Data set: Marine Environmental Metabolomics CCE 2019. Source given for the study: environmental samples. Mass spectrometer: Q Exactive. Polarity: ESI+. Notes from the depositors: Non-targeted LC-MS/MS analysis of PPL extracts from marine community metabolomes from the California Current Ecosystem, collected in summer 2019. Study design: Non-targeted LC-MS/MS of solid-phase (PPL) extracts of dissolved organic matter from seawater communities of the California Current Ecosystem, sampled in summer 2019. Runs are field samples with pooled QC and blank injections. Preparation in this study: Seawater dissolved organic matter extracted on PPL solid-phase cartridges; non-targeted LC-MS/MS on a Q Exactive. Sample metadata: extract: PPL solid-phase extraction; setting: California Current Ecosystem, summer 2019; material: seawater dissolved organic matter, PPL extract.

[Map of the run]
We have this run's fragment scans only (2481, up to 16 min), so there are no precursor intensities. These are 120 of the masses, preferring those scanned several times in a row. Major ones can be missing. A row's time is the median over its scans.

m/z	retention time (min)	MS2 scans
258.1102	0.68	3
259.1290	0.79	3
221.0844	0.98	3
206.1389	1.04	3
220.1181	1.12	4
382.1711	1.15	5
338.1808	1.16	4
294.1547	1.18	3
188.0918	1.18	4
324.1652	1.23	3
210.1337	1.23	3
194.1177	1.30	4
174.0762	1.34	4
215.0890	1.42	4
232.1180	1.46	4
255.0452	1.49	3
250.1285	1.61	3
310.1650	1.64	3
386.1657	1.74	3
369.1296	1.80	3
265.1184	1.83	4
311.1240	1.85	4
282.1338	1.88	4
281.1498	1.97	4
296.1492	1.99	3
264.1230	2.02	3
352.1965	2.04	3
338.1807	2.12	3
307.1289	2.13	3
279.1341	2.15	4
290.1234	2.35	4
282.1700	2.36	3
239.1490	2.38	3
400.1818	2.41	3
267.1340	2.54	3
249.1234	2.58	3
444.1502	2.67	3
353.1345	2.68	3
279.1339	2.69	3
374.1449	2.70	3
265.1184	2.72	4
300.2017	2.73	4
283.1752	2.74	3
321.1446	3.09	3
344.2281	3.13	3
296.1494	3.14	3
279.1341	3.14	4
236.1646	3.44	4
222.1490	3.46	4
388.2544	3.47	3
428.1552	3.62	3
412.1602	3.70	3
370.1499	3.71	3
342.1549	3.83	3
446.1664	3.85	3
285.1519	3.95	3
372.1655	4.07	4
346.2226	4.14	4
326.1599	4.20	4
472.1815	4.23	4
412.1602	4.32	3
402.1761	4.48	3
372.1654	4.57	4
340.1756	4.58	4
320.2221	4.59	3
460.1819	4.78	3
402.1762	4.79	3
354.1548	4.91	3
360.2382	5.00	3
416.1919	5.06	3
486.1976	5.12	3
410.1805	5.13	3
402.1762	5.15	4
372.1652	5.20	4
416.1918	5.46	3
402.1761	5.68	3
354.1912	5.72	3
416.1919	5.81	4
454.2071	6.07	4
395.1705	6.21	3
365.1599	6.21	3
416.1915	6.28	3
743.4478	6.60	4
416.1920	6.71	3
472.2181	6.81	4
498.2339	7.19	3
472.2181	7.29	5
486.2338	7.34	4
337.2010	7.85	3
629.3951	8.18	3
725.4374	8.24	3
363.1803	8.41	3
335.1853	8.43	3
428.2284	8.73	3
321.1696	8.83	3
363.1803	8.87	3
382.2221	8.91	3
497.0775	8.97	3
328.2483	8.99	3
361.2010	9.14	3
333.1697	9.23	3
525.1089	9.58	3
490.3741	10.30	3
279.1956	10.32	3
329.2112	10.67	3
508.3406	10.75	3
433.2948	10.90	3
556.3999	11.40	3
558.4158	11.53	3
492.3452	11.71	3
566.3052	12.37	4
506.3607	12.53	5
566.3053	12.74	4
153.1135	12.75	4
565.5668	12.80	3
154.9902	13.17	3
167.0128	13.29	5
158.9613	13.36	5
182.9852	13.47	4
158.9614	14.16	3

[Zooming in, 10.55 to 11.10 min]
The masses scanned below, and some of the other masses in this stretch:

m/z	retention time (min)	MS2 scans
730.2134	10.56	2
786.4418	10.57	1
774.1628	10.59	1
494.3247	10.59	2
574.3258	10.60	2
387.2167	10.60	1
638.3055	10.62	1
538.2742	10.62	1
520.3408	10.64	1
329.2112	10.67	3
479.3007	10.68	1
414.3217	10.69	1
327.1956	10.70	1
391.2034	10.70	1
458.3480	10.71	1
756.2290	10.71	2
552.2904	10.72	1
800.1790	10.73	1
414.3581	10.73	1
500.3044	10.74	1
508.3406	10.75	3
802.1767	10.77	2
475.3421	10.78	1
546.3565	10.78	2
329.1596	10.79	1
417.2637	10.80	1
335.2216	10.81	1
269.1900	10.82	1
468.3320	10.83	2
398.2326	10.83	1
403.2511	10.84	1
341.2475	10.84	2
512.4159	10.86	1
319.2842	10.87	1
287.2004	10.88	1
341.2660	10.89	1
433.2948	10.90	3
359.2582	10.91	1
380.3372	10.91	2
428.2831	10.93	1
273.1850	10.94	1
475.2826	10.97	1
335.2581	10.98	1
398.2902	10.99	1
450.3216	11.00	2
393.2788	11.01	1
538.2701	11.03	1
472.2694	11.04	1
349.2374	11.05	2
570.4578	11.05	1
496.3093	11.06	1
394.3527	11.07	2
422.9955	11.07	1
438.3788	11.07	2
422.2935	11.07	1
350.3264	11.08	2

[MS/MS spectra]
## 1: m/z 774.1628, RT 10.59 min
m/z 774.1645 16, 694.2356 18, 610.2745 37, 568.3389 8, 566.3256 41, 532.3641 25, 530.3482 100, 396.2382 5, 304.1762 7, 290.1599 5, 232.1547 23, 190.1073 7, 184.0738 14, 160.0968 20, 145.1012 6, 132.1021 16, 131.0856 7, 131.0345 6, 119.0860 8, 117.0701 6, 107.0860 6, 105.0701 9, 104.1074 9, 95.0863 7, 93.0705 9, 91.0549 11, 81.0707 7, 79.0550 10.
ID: Fragments with one fitting formula: 145.1012 C11H13+, 132.1021 C6H14NO2+, 131.0856 C10H11+, 131.0345 C5H7O4+, 119.0860 C9H11+, 117.0701 C9H9+, 107.0860 C8H11+, 105.0701 C8H9+, 104.1074 C5H14NO+, 95.0863 C7H11+, 93.0705 C7H9+, 91.0549 C7H7+, 81.0707 C6H9+, 79.0550 C6H7+. No confident formula. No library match.

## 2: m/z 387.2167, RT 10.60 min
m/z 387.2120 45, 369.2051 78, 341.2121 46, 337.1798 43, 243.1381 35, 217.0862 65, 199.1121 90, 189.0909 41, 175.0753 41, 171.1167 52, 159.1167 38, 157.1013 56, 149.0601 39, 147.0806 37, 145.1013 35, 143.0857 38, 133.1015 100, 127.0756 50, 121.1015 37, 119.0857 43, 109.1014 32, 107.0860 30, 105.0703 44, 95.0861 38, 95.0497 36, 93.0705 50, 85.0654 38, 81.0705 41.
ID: The ion is C23H31O5+.
Peak assignments: 341.2121 = C22H29O3+ (loss of CH2O2) | 337.1798 = C22H25O3+ | 243.1381 = C16H19O2+ | 217.0862 = C13H13O3+ | 199.1121 = C14H15O+ | 189.0909 = C12H13O2+ | 175.0753 = C11H11O2+ | 171.1167 = C13H15+ | 159.1167 = C12H15+ | 157.1013 = C12H13+ | 149.0601 = C9H9O2+ | 147.0806 = C10H11O+ | 145.1013 = C11H13+ | 143.0857 = C11H11+ | 133.1015 = C10H13+ | 127.0756 = C7H11O2+ | 121.1015 = C9H13+ | 119.0857 = C9H11+ | 109.1014 = C8H13+ | 107.0860 = C8H11+ | 105.0703 = C8H9+ | 95.0861 = C7H11+ | 95.0497 = C6H7O+ | 93.0705 = C7H9+ | 85.0654 = C5H9O+ | 81.0705 = C6H9+

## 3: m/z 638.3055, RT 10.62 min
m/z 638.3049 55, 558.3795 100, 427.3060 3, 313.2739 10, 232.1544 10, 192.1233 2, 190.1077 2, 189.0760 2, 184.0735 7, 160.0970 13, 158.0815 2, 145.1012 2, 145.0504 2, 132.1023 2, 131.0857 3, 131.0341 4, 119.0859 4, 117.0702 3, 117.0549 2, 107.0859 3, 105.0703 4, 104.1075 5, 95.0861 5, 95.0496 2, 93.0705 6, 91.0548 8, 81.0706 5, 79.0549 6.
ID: Fragments with one fitting formula: 160.0970 C7H14NO3+, 93.0705 C7H9+, 91.0548 C7H7+, 79.0549 C6H7+. No confident formula. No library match.

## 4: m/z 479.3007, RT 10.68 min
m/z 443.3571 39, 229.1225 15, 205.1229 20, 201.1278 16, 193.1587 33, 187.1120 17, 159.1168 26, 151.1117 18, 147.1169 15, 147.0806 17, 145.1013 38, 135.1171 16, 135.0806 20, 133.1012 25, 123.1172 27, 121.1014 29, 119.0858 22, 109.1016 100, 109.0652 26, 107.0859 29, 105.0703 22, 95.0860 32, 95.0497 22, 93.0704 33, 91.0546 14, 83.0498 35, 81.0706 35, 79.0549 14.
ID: The ion is C27H43O7+.
Peak assignments: 229.1225 = C15H17O2+ | 205.1229 = C13H17O2+ | 201.1278 = C14H17O+ | 193.1587 = C13H21O+ | 187.1120 = C13H15O+ | 159.1168 = C12H15+ | 151.1117 = C10H15O+ | 147.1169 = C11H15+ | 147.0806 = C10H11O+ | 145.1013 = C11H13+ | 135.1171 = C10H15+ | 135.0806 = C9H11O+ | 133.1012 = C10H13+ | 123.1172 = C9H15+ | 121.1014 = C9H13+ | 119.0858 = C9H11+ | 109.1016 = C8H13+ | 109.0652 = C7H9O+ | 107.0859 = C8H11+ | 105.0703 = C8H9+ | 95.0860 = C7H11+ | 95.0497 = C6H7O+ | 93.0704 = C7H9+ | 91.0546 = C7H7+ | 83.0498 = C5H7O+ | 81.0706 = C6H9+ | 79.0549 = C6H7+

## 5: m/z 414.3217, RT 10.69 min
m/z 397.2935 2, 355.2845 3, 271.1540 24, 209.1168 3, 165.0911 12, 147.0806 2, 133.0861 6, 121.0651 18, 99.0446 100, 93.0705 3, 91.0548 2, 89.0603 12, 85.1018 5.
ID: The ion is C23H44NO5+.
Peak assignments: 271.1540 = C14H23O5+ | 165.0911 = C10H13O2+ | 121.0651 = C8H9O+ | 99.0446 = C5H7O2+ | 85.1018 = C6H13+

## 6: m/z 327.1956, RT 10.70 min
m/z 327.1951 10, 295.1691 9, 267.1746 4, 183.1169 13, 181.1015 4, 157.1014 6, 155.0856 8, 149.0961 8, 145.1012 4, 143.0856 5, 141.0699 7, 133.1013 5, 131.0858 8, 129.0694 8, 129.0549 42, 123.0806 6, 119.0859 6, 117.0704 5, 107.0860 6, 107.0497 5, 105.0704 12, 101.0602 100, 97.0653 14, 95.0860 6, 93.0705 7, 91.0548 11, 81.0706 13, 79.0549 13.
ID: The ion is C21H27O3+.
Peak assignments: 327.1951 = C21H27O3+ precursor | 267.1746 = C19H23O+ (loss of C2H4O2) | 183.1169 = C14H15+ | 157.1014 = C12H13+ | 155.0856 = C12H11+ | 149.0961 = C10H13O+ | 143.0856 = C11H11+ | 141.0699 = C11H9+ | 133.1013 = C10H13+ | 131.0858 = C10H11+ | 129.0694 = C10H9+ | 129.0549 = C6H9O3+ | 123.0806 = C8H11O+ | 119.0859 = C9H11+ | 117.0704 = C9H9+ | 107.0860 = C8H11+ | 107.0497 = C7H7O+ | 105.0704 = C8H9+ | 101.0602 = C5H9O2+ | 97.0653 = C6H9O+ | 95.0860 = C7H11+ | 93.0705 = C7H9+ | 91.0548 = C7H7+ | 81.0706 = C6H9+ | 79.0549 = C6H7+

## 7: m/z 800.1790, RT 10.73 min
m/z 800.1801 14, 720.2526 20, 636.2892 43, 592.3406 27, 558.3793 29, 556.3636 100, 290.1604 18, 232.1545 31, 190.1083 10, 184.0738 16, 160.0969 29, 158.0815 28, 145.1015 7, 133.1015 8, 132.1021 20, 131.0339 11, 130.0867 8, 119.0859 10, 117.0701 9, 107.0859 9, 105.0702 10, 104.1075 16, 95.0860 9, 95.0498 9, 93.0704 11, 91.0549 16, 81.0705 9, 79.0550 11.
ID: Fragments with one fitting formula: 158.0815 C7H12NO3+, 145.1015 C11H13+, 133.1015 C10H13+, 132.1021 C6H14NO2+, 130.0867 C6H12NO2+, 119.0859 C9H11+, 117.0701 C9H9+, 107.0859 C8H11+, 105.0702 C8H9+, 104.1075 C5H14NO+, 95.0860 C7H11+, 95.0498 C6H7O+, 93.0704 C7H9+, 91.0549 C7H7+, 81.0705 C6H9+, 79.0550 C6H7+. Often a marker: 104.1075 (choline), 91.0549 (benzyl or tropylium); isomers are possible. No confident formula. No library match.

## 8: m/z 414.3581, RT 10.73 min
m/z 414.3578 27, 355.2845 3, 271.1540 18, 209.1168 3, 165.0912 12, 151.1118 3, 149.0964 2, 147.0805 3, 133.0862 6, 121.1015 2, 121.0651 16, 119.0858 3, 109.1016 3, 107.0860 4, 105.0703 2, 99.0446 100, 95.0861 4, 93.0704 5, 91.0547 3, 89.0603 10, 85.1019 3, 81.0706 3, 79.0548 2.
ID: Ion C24H48NO4+, likely [M]+ of C24H48NO4; structure open.
Peak assignments: 414.3578 = C24H48NO4+ precursor | 165.0912 = C10H13O2+ | 121.0651 = C8H9O+ | 99.0446 = C5H7O2+ | 93.0704 = C7H9+

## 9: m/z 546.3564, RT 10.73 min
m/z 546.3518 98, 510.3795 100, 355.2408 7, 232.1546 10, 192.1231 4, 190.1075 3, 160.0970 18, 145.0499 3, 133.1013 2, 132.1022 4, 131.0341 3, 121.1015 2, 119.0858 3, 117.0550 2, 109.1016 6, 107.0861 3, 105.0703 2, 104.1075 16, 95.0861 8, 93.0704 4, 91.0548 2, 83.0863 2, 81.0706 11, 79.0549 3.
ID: Fragments with one fitting formula: 160.0970 C7H14NO3+, 109.1016 C8H13+, 104.1075 C5H14NO+, 95.0861 C7H11+, 81.0706 C6H9+. Often a marker: 104.1075 (choline); isomers are possible. No confident formula. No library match.

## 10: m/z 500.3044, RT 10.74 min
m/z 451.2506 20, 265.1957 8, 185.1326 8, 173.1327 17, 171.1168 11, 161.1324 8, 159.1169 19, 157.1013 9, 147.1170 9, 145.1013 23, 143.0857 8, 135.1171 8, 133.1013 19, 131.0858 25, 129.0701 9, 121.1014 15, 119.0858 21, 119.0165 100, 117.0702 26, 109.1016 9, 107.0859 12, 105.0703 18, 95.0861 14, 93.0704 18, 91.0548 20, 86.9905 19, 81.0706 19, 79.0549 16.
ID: Ion C26H46NO6S+, likely [M+NH4]+ of C26H42O6S; structure open.
Peak assignments: 265.1957 = C20H25+ | 185.1326 = C14H17+ | 173.1327 = C13H17+ | 171.1168 = C13H15+ | 161.1324 = C12H17+ | 159.1169 = C12H15+ | 157.1013 = C12H13+ | 147.1170 = C11H15+ | 145.1013 = C11H13+ | 143.0857 = C11H11+ | 135.1171 = C10H15+ | 133.1013 = C10H13+ | 131.0858 = C10H11+ | 129.0701 = C10H9+ | 121.1014 = C9H13+ | 119.0858 = C9H11+ | 119.0165 = C4H7O2S+ | 117.0702 = C9H9+ | 109.1016 = C8H13+ | 107.0859 = C8H11+ | 105.0703 = C8H9+ | 95.0861 = C7H11+ | 93.0704 = C7H9+ | 91.0548 = C7H7+ | 86.9905 = C3H3OS+ | 81.0706 = C6H9+ | 79.0549 = C6H7+

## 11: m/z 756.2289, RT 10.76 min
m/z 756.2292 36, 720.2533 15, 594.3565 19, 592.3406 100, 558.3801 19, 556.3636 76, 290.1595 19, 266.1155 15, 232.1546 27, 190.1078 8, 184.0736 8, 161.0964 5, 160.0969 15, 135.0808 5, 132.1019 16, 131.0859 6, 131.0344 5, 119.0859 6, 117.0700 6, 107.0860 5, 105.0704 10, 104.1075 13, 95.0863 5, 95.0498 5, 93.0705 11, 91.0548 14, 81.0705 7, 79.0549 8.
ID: Mass differences fit HCl to 720.2533. Fragments with one fitting formula: 132.1019 C6H14NO2+, 131.0859 C10H11+, 131.0344 C5H7O4+, 119.0859 C9H11+, 117.0700 C9H9+, 105.0704 C8H9+, 104.1075 C5H14NO+, 95.0863 C7H11+, 93.0705 C7H9+, 91.0548 C7H7+, 81.0705 C6H9+, 79.0549 C6H7+. No confident formula. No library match.

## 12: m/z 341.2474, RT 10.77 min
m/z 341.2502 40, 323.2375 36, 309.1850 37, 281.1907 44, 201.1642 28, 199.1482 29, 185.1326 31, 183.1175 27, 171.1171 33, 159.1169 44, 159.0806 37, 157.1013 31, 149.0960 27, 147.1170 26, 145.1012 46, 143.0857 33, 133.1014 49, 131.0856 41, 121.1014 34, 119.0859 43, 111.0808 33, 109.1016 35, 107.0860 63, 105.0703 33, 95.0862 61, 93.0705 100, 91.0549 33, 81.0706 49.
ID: The ion is C23H33O2+.
Peak assignments: 341.2502 = C23H33O2+ precursor | 323.2375 = C23H31O+ (loss of H2O) | 281.1907 = C20H25O+ (loss of C3H8O) | 201.1642 = C15H21+ | 199.1482 = C15H19+ | 185.1326 = C14H17+ | 183.1175 = C14H15+ | 171.1171 = C13H15+ | 159.1169 = C12H15+ | 159.0806 = C11H11O+ | 157.1013 = C12H13+ | 149.0960 = C10H13O+ | 147.1170 = C11H15+ | 145.1012 = C11H13+ | 143.0857 = C11H11+ | 133.1014 = C10H13+ | 131.0856 = C10H11+ | 121.1014 = C9H13+ | 119.0859 = C9H11+ | 111.0808 = C7H11O+ | 109.1016 = C8H13+ | 107.0860 = C8H11+ | 105.0703 = C8H9+ | 95.0862 = C7H11+ | 93.0705 = C7H9+ | 91.0549 = C7H7+ | 81.0706 = C6H9+

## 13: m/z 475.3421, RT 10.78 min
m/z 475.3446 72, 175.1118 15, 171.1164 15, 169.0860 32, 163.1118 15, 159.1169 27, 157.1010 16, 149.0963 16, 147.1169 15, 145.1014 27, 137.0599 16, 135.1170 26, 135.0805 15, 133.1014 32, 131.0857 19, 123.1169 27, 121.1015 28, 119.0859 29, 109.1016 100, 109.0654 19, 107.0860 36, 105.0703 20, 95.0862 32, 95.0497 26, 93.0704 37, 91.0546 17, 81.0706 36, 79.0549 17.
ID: The ion is C29H47O5+.
Peak assignments: 475.3446 = C29H47O5+ precursor | 175.1118 = C12H15O+ | 169.0860 = C9H13O3+ | 163.1118 = C11H15O+ | 159.1169 = C12H15+ | 157.1010 = C12H13+ | 149.0963 = C10H13O+ | 147.1169 = C11H15+ | 145.1014 = C11H13+ | 137.0599 = C8H9O2+ | 135.1170 = C10H15+ | 135.0805 = C9H11O+ | 133.1014 = C10H13+ | 131.0857 = C10H11+ | 123.1169 = C9H15+ | 121.1015 = C9H13+ | 119.0859 = C9H11+ | 109.1016 = C8H13+ | 109.0654 = C7H9O+ | 107.0860 = C8H11+ | 105.0703 = C8H9+ | 95.0862 = C7H11+ | 95.0497 = C6H7O+ | 93.0704 = C7H9+ | 91.0546 = C7H7+ | 81.0706 = C6H9+ | 79.0549 = C6H7+

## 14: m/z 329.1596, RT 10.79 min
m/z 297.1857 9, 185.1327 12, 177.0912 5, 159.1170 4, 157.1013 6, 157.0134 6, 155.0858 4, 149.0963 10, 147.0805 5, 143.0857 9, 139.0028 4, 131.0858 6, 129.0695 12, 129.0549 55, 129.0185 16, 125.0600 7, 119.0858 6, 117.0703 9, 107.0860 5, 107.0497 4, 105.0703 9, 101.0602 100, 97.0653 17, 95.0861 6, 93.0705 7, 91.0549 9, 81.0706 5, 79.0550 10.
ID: The ion is C16H25O7+.
Peak assignments: 185.1327 = C14H17+ | 177.0912 = C11H13O2+ | 159.1170 = C12H15+ | 157.1013 = C12H13+ | 157.0134 = C6H5O5+ | 155.0858 = C12H11+ | 149.0963 = C10H13O+ | 147.0805 = C10H11O+ | 143.0857 = C11H11+ | 131.0858 = C10H11+ | 129.0695 = C10H9+ | 129.0549 = C6H9O3+ | 129.0185 = C5H5O4+ | 125.0600 = C7H9O2+ | 119.0858 = C9H11+ | 117.0703 = C9H9+ | 107.0860 = C8H11+ | 107.0497 = C7H7O+ | 105.0703 = C8H9+ | 101.0602 = C5H9O2+ | 97.0653 = C6H9O+ | 95.0861 = C7H11+ | 93.0705 = C7H9+ | 91.0549 = C7H7+ | 81.0706 = C6H9+ | 79.0550 = C6H7+

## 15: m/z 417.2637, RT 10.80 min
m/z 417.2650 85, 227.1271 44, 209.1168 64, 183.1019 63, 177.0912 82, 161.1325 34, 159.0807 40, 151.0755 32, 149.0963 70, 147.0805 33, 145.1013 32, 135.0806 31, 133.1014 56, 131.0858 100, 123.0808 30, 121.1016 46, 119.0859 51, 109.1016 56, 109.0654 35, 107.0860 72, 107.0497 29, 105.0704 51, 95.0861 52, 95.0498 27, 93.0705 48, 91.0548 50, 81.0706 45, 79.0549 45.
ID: The ion is C25H37O5+.
Peak assignments: 417.2650 = C25H37O5+ precursor | 183.1019 = C10H15O3+ | 177.0912 = C11H13O2+ | 161.1325 = C12H17+ | 159.0807 = C11H11O+ | 151.0755 = C9H11O2+ | 149.0963 = C10H13O+ | 147.0805 = C10H11O+ | 145.1013 = C11H13+ | 135.0806 = C9H11O+ | 133.1014 = C10H13+ | 131.0858 = C10H11+ | 123.0808 = C8H11O+ | 121.1016 = C9H13+ | 119.0859 = C9H11+ | 109.1016 = C8H13+ | 109.0654 = C7H9O+ | 107.0860 = C8H11+ | 107.0497 = C7H7O+ | 105.0704 = C8H9+ | 95.0861 = C7H11+ | 95.0498 = C6H7O+ | 93.0705 = C7H9+ | 91.0548 = C7H7+ | 81.0706 = C6H9+ | 79.0549 = C6H7+

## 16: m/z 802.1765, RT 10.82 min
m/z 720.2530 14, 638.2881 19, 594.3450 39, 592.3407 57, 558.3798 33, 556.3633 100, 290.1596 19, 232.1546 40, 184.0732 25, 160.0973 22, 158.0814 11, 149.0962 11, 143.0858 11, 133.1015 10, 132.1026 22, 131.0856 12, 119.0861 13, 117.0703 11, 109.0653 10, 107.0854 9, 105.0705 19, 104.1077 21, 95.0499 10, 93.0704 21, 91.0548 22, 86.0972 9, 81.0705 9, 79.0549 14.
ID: Fragments with one fitting formula: 160.0973 C7H14NO3+, 158.0814 C7H12NO3+, 149.0962 C10H13O+, 143.0858 C11H11+, 133.1015 C10H13+, 132.1026 C6H14NO2+, 131.0856 C10H11+, 119.0861 C9H11+, 117.0703 C9H9+, 109.0653 C7H9O+, 107.0854 C8H11+, 105.0705 C8H9+, 104.1077 C5H14NO+, 95.0499 C6H7O+, 93.0704 C7H9+, 91.0548 C7H7+, 86.0972 C5H12N+, 81.0705 C6H9+, 79.0549 C6H7+. Often a marker: 104.1077 (choline), 91.0548 (benzyl or tropylium); isomers are possible. No confident formula. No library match.

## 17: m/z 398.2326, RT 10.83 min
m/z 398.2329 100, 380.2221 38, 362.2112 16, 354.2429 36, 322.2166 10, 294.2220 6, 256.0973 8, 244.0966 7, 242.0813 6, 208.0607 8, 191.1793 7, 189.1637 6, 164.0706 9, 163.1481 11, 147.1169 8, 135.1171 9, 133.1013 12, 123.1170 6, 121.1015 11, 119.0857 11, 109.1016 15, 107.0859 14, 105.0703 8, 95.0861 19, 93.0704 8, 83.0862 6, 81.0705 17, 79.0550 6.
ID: The ion is C24H32NO4+.
Peak assignments: 398.2329 = C24H32NO4+ precursor | 380.2221 = C24H30NO3+ (loss of H2O) | 354.2429 = C23H32NO2+ (loss of CO2) | 322.2166 = C22H28NO+ (loss of C2H4O3) | 294.2220 = C21H28N+ | 256.0973 = C15H14NO3+ | 242.0813 = C14H12NO3+ | 208.0607 = C10H10NO4+ | 191.1793 = C14H23+ | 189.1637 = C14H21+ | 164.0706 = C9H10NO2+ | 163.1481 = C12H19+ | 147.1169 = C11H15+ | 135.1171 = C10H15+ | 133.1013 = C10H13+ | 123.1170 = C9H15+ | 121.1015 = C9H13+ | 119.0857 = C9H11+ | 109.1016 = C8H13+ | 107.0859 = C8H11+ | 105.0703 = C8H9+ | 95.0861 = C7H11+ | 93.0704 = C7H9+ | 83.0862 = C6H11+ | 81.0705 = C6H9+ | 79.0550 = C6H7+

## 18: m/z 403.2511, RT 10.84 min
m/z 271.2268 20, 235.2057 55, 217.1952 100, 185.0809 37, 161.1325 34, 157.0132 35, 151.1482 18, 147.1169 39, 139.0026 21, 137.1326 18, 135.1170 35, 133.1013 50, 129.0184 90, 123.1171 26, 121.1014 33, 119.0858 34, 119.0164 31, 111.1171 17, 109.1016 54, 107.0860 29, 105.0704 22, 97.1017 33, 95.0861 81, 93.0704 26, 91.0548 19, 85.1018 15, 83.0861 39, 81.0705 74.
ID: Fragments with one fitting formula: 161.1325 C12H17+, 151.1482 C11H19+, 147.1169 C11H15+, 137.1326 C10H17+, 135.1170 C10H15+, 133.1013 C10H13+, 123.1171 C9H15+, 121.1014 C9H13+, 119.0858 C9H11+, 111.1171 C8H15+, 109.1016 C8H13+, 107.0860 C8H11+, 105.0704 C8H9+, 97.1017 C7H13+, 95.0861 C7H11+, 93.0704 C7H9+, 91.0548 C7H7+, 85.1018 C6H13+, 83.0861 C6H11+, 81.0705 C6H9+. Often a marker: 91.0548 (benzyl or tropylium); isomers are possible. Tentative formulas, best first: C21H39O5S+, score 0.39. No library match.

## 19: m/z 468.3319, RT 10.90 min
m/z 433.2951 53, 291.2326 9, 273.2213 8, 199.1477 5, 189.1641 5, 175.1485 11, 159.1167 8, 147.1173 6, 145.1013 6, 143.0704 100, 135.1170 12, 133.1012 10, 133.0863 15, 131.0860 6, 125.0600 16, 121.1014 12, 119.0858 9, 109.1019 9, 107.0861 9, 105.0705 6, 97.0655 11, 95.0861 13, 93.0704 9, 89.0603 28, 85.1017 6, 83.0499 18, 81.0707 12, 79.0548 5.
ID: Ion C26H46NO6+, likely [M+NH4]+ of C26H42O6; structure open.
Peak assignments: 433.2951 = C26H41O5+ (loss of H2O + NH3) | 291.2326 = C19H31O2+ | 273.2213 = C19H29O+ | 189.1641 = C14H21+ | 175.1485 = C13H19+ | 159.1167 = C12H15+ | 147.1173 = C11H15+ | 145.1013 = C11H13+ | 143.0704 = C7H11O3+ | 135.1170 = C10H15+ | 133.1012 = C10H13+ | 131.0860 = C10H11+ | 125.0600 = C7H9O2+ | 121.1014 = C9H13+ | 119.0858 = C9H11+ | 109.1019 = C8H13+ | 107.0861 = C8H11+ | 105.0705 = C8H9+ | 97.0655 = C6H9O+ | 95.0861 = C7H11+ | 93.0704 = C7H9+ | 85.1017 = C6H13+ | 83.0499 = C5H7O+ | 81.0707 = C6H9+ | 79.0548 = C6H7+

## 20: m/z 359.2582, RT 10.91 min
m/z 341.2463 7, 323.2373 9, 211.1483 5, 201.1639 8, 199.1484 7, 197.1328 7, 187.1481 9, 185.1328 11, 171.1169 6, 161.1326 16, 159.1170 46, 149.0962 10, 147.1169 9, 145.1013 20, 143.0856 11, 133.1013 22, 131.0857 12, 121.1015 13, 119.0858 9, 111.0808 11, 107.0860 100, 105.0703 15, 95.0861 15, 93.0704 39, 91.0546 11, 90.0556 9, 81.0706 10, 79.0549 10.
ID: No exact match. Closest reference: Bufalin, CC12CCC(O)CC1CCC1C2CCC2(C)C(c3ccc(=O)oc3)CCC12O ([M+H]+ 387.2530), shifted by -27.9949 (-CO). Ion C23H35O3+, neutral C23H34O3. The link is tentative.
Peak assignments: 323.2373 = C23H31O+ (loss of 2 H2O) | 199.1484 = C15H19+ | 197.1328 = C15H17+ | 187.1481 = C14H19+ | 185.1328 = C14H17+ | 171.1169 = C13H15+ | 161.1326 = C12H17+ | 159.1170 = C12H15+ | 147.1169 = C11H15+ | 145.1013 = C11H13+ | 143.0856 = C11H11+ | 133.1013 = C10H13+ | 131.0857 = C10H11+ | 121.1015 = C9H13+ | 119.0858 = C9H11+ | 107.0860 = C8H11+ | 105.0703 = C8H9+ | 95.0861 = C7H11+ | 93.0704 = C7H9+ | 91.0546 = C7H7+ | 81.0706 = C6H9+ | 79.0549 = C6H7+

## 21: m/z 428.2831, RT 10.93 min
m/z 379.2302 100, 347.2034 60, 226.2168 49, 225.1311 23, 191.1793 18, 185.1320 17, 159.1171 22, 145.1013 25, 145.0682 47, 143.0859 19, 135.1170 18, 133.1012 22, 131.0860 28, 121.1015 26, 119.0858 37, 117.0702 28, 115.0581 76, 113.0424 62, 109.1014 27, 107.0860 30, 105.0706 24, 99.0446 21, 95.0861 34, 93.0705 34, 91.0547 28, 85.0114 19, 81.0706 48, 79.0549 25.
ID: The ion is C23H42NO4S+.
Peak assignments: 379.2302 = C22H35O3S+ | 226.2168 = C14H28NO+ | 225.1311 = C13H21OS+ | 191.1793 = C14H23+ | 159.1171 = C12H15+ | 145.1013 = C11H13+ | 145.0682 = C7H13OS+ | 143.0859 = C11H11+ | 135.1170 = C10H15+ | 133.1012 = C10H13+ | 131.0860 = C10H11+ | 121.1015 = C9H13+ | 119.0858 = C9H11+ | 117.0702 = C9H9+ | 115.0581 = C6H11S+ | 113.0424 = C6H9S+ | 109.1014 = C8H13+ | 107.0860 = C8H11+ | 105.0706 = C8H9+ | 99.0446 = C5H7O2+ | 95.0861 = C7H11+ | 93.0705 = C7H9+ | 91.0547 = C7H7+ | 85.0114 = C4H5S+ | 81.0706 = C6H9+ | 79.0549 = C6H7+

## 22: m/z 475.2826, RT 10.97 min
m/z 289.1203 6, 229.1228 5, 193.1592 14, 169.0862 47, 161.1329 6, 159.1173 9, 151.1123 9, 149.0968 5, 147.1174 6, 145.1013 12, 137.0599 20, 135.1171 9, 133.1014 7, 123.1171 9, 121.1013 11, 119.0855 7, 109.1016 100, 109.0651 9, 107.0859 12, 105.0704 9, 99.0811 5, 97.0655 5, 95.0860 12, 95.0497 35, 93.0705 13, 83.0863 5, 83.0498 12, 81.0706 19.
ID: Tentative formulas, best first: C24H44O7P+, score 0.82. The first would be C24H43O7P as [M+H]+. Assuming C24H44O7P+: fragments: 289.1203 C13H22O5P+, 229.1228 C15H17O2+, 193.1592 C13H21O+, 169.0862 C9H13O3+, 161.1329 C12H17+, 159.1173 C12H15+, 151.1123 C10H15O+, 149.0968 C10H13O+, 147.1174 C11H15+, 145.1013 C11H13+, 137.0599 C8H9O2+, 135.1171 C10H15+, 133.1014 C10H13+, 123.1171 C9H15+, 121.1013 C9H13+, 119.0855 C9H11+, 109.1016 C8H13+, 109.0651 C7H9O+, 107.0859 C8H11+, 105.0704 C8H9+, 99.0811 C6H11O+, 97.0655 C6H9O+, 95.0860 C7H11+, 95.0497 C6H7O+, 93.0705 C7H9+, 83.0863 C6H11+, 83.0498 C5H7O+, 81.0706 C6H9+. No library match.

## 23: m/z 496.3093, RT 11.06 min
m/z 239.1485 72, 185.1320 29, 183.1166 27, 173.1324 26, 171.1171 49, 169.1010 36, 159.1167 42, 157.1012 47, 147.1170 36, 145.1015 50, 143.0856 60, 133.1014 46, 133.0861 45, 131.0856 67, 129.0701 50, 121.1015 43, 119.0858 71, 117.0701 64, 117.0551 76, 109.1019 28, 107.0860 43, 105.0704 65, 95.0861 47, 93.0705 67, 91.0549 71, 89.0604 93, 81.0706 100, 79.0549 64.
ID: Best ion formula, uncertain: C27H46NO5S+.
Peak assignments: 183.1166 = C14H15+ | 173.1324 = C13H17+ | 171.1171 = C13H15+ | 169.1010 = C13H13+ | 159.1167 = C12H15+ | 157.1012 = C12H13+ | 147.1170 = C11H15+ | 145.1015 = C11H13+ | 143.0856 = C11H11+ | 133.1014 = C10H13+ | 131.0856 = C10H11+ | 129.0701 = C10H9+ | 121.1015 = C9H13+ | 119.0858 = C9H11+ | 117.0701 = C9H9+ | 117.0551 = C5H9O3+ | 109.1019 = C8H13+ | 107.0860 = C8H11+ | 105.0704 = C8H9+ | 95.0861 = C7H11+ | 93.0705 = C7H9+ | 91.0549 = C7H7+ | 81.0706 = C6H9+ | 79.0549 = C6H7+

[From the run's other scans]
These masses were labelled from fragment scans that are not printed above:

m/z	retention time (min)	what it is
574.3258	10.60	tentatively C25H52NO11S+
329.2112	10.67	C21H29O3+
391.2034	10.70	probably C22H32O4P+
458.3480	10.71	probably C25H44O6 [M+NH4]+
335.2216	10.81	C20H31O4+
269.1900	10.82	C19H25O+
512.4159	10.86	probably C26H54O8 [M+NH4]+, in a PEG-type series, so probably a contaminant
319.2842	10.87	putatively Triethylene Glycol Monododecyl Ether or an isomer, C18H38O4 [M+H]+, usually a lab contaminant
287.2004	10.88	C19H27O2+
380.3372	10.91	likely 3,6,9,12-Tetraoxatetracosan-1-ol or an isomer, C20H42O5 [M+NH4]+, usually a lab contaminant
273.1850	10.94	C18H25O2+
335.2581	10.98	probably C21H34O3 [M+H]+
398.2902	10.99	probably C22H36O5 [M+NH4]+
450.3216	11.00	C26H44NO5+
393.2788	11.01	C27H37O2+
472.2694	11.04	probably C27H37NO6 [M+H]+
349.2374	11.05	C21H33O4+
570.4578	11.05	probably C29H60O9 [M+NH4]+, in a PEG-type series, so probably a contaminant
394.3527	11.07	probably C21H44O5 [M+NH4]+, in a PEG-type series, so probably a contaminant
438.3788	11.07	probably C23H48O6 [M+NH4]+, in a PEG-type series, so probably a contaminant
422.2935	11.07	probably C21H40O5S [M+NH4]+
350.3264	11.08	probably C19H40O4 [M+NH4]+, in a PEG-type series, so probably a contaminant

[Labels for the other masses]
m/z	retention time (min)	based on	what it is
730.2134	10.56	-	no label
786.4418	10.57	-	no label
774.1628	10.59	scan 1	no label
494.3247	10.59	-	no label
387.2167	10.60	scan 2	C23H31O5+
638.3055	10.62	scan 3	no label
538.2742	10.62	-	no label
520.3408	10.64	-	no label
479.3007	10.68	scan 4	C27H43O7+
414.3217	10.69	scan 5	C23H44NO5+
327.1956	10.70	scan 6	C21H27O3+
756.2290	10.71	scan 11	no label
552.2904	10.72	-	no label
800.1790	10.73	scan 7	no label
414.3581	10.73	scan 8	probably C24H48NO4 [M]+
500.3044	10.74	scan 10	probably C26H42O6S [M+NH4]+
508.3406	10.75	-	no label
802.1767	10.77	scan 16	no label
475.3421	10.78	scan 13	C29H47O5+
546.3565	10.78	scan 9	no label
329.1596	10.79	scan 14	C16H25O7+
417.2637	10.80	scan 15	C25H37O5+
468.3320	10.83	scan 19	probably C26H42O6 [M+NH4]+
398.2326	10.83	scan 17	C24H32NO4+
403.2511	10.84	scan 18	no label
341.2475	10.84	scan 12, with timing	probably [M+H-H2O]+ of the molecule that gives 359.2582 (C23H34O3)
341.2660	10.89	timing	probably [M+Na]+ of the molecule that gives 319.2842 (putatively Triethylene Glycol Monododecyl Ether or an isomer), usually a lab contaminant
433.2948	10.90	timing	probably [M+H-H2O]+ of the molecule that gives 468.3320 (C26H42O6)
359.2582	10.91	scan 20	probably C23H34O3 [M+H]+
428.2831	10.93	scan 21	C23H42NO4S+
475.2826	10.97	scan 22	no label
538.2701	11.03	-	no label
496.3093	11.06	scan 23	tentatively C27H46NO5S+
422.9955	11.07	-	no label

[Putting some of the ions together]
- At 10.83 min, 2 masses probably come from one molecule, C26H42O6: 468.3320 [M+NH4]+ and 433.2948 [M+H-H2O]+.
- At 10.87 min, 2 masses probably come from one molecule, putatively Triethylene Glycol Monododecyl Ether or an isomer (C18H38O4), usually a lab contaminant: 319.2842 [M+H]+ and 341.2660 [M+Na]+.
- At 10.91 min, 2 masses probably come from one molecule, C23H34O3: 359.2582 [M+H]+ and 341.2475 [M+H-H2O]+.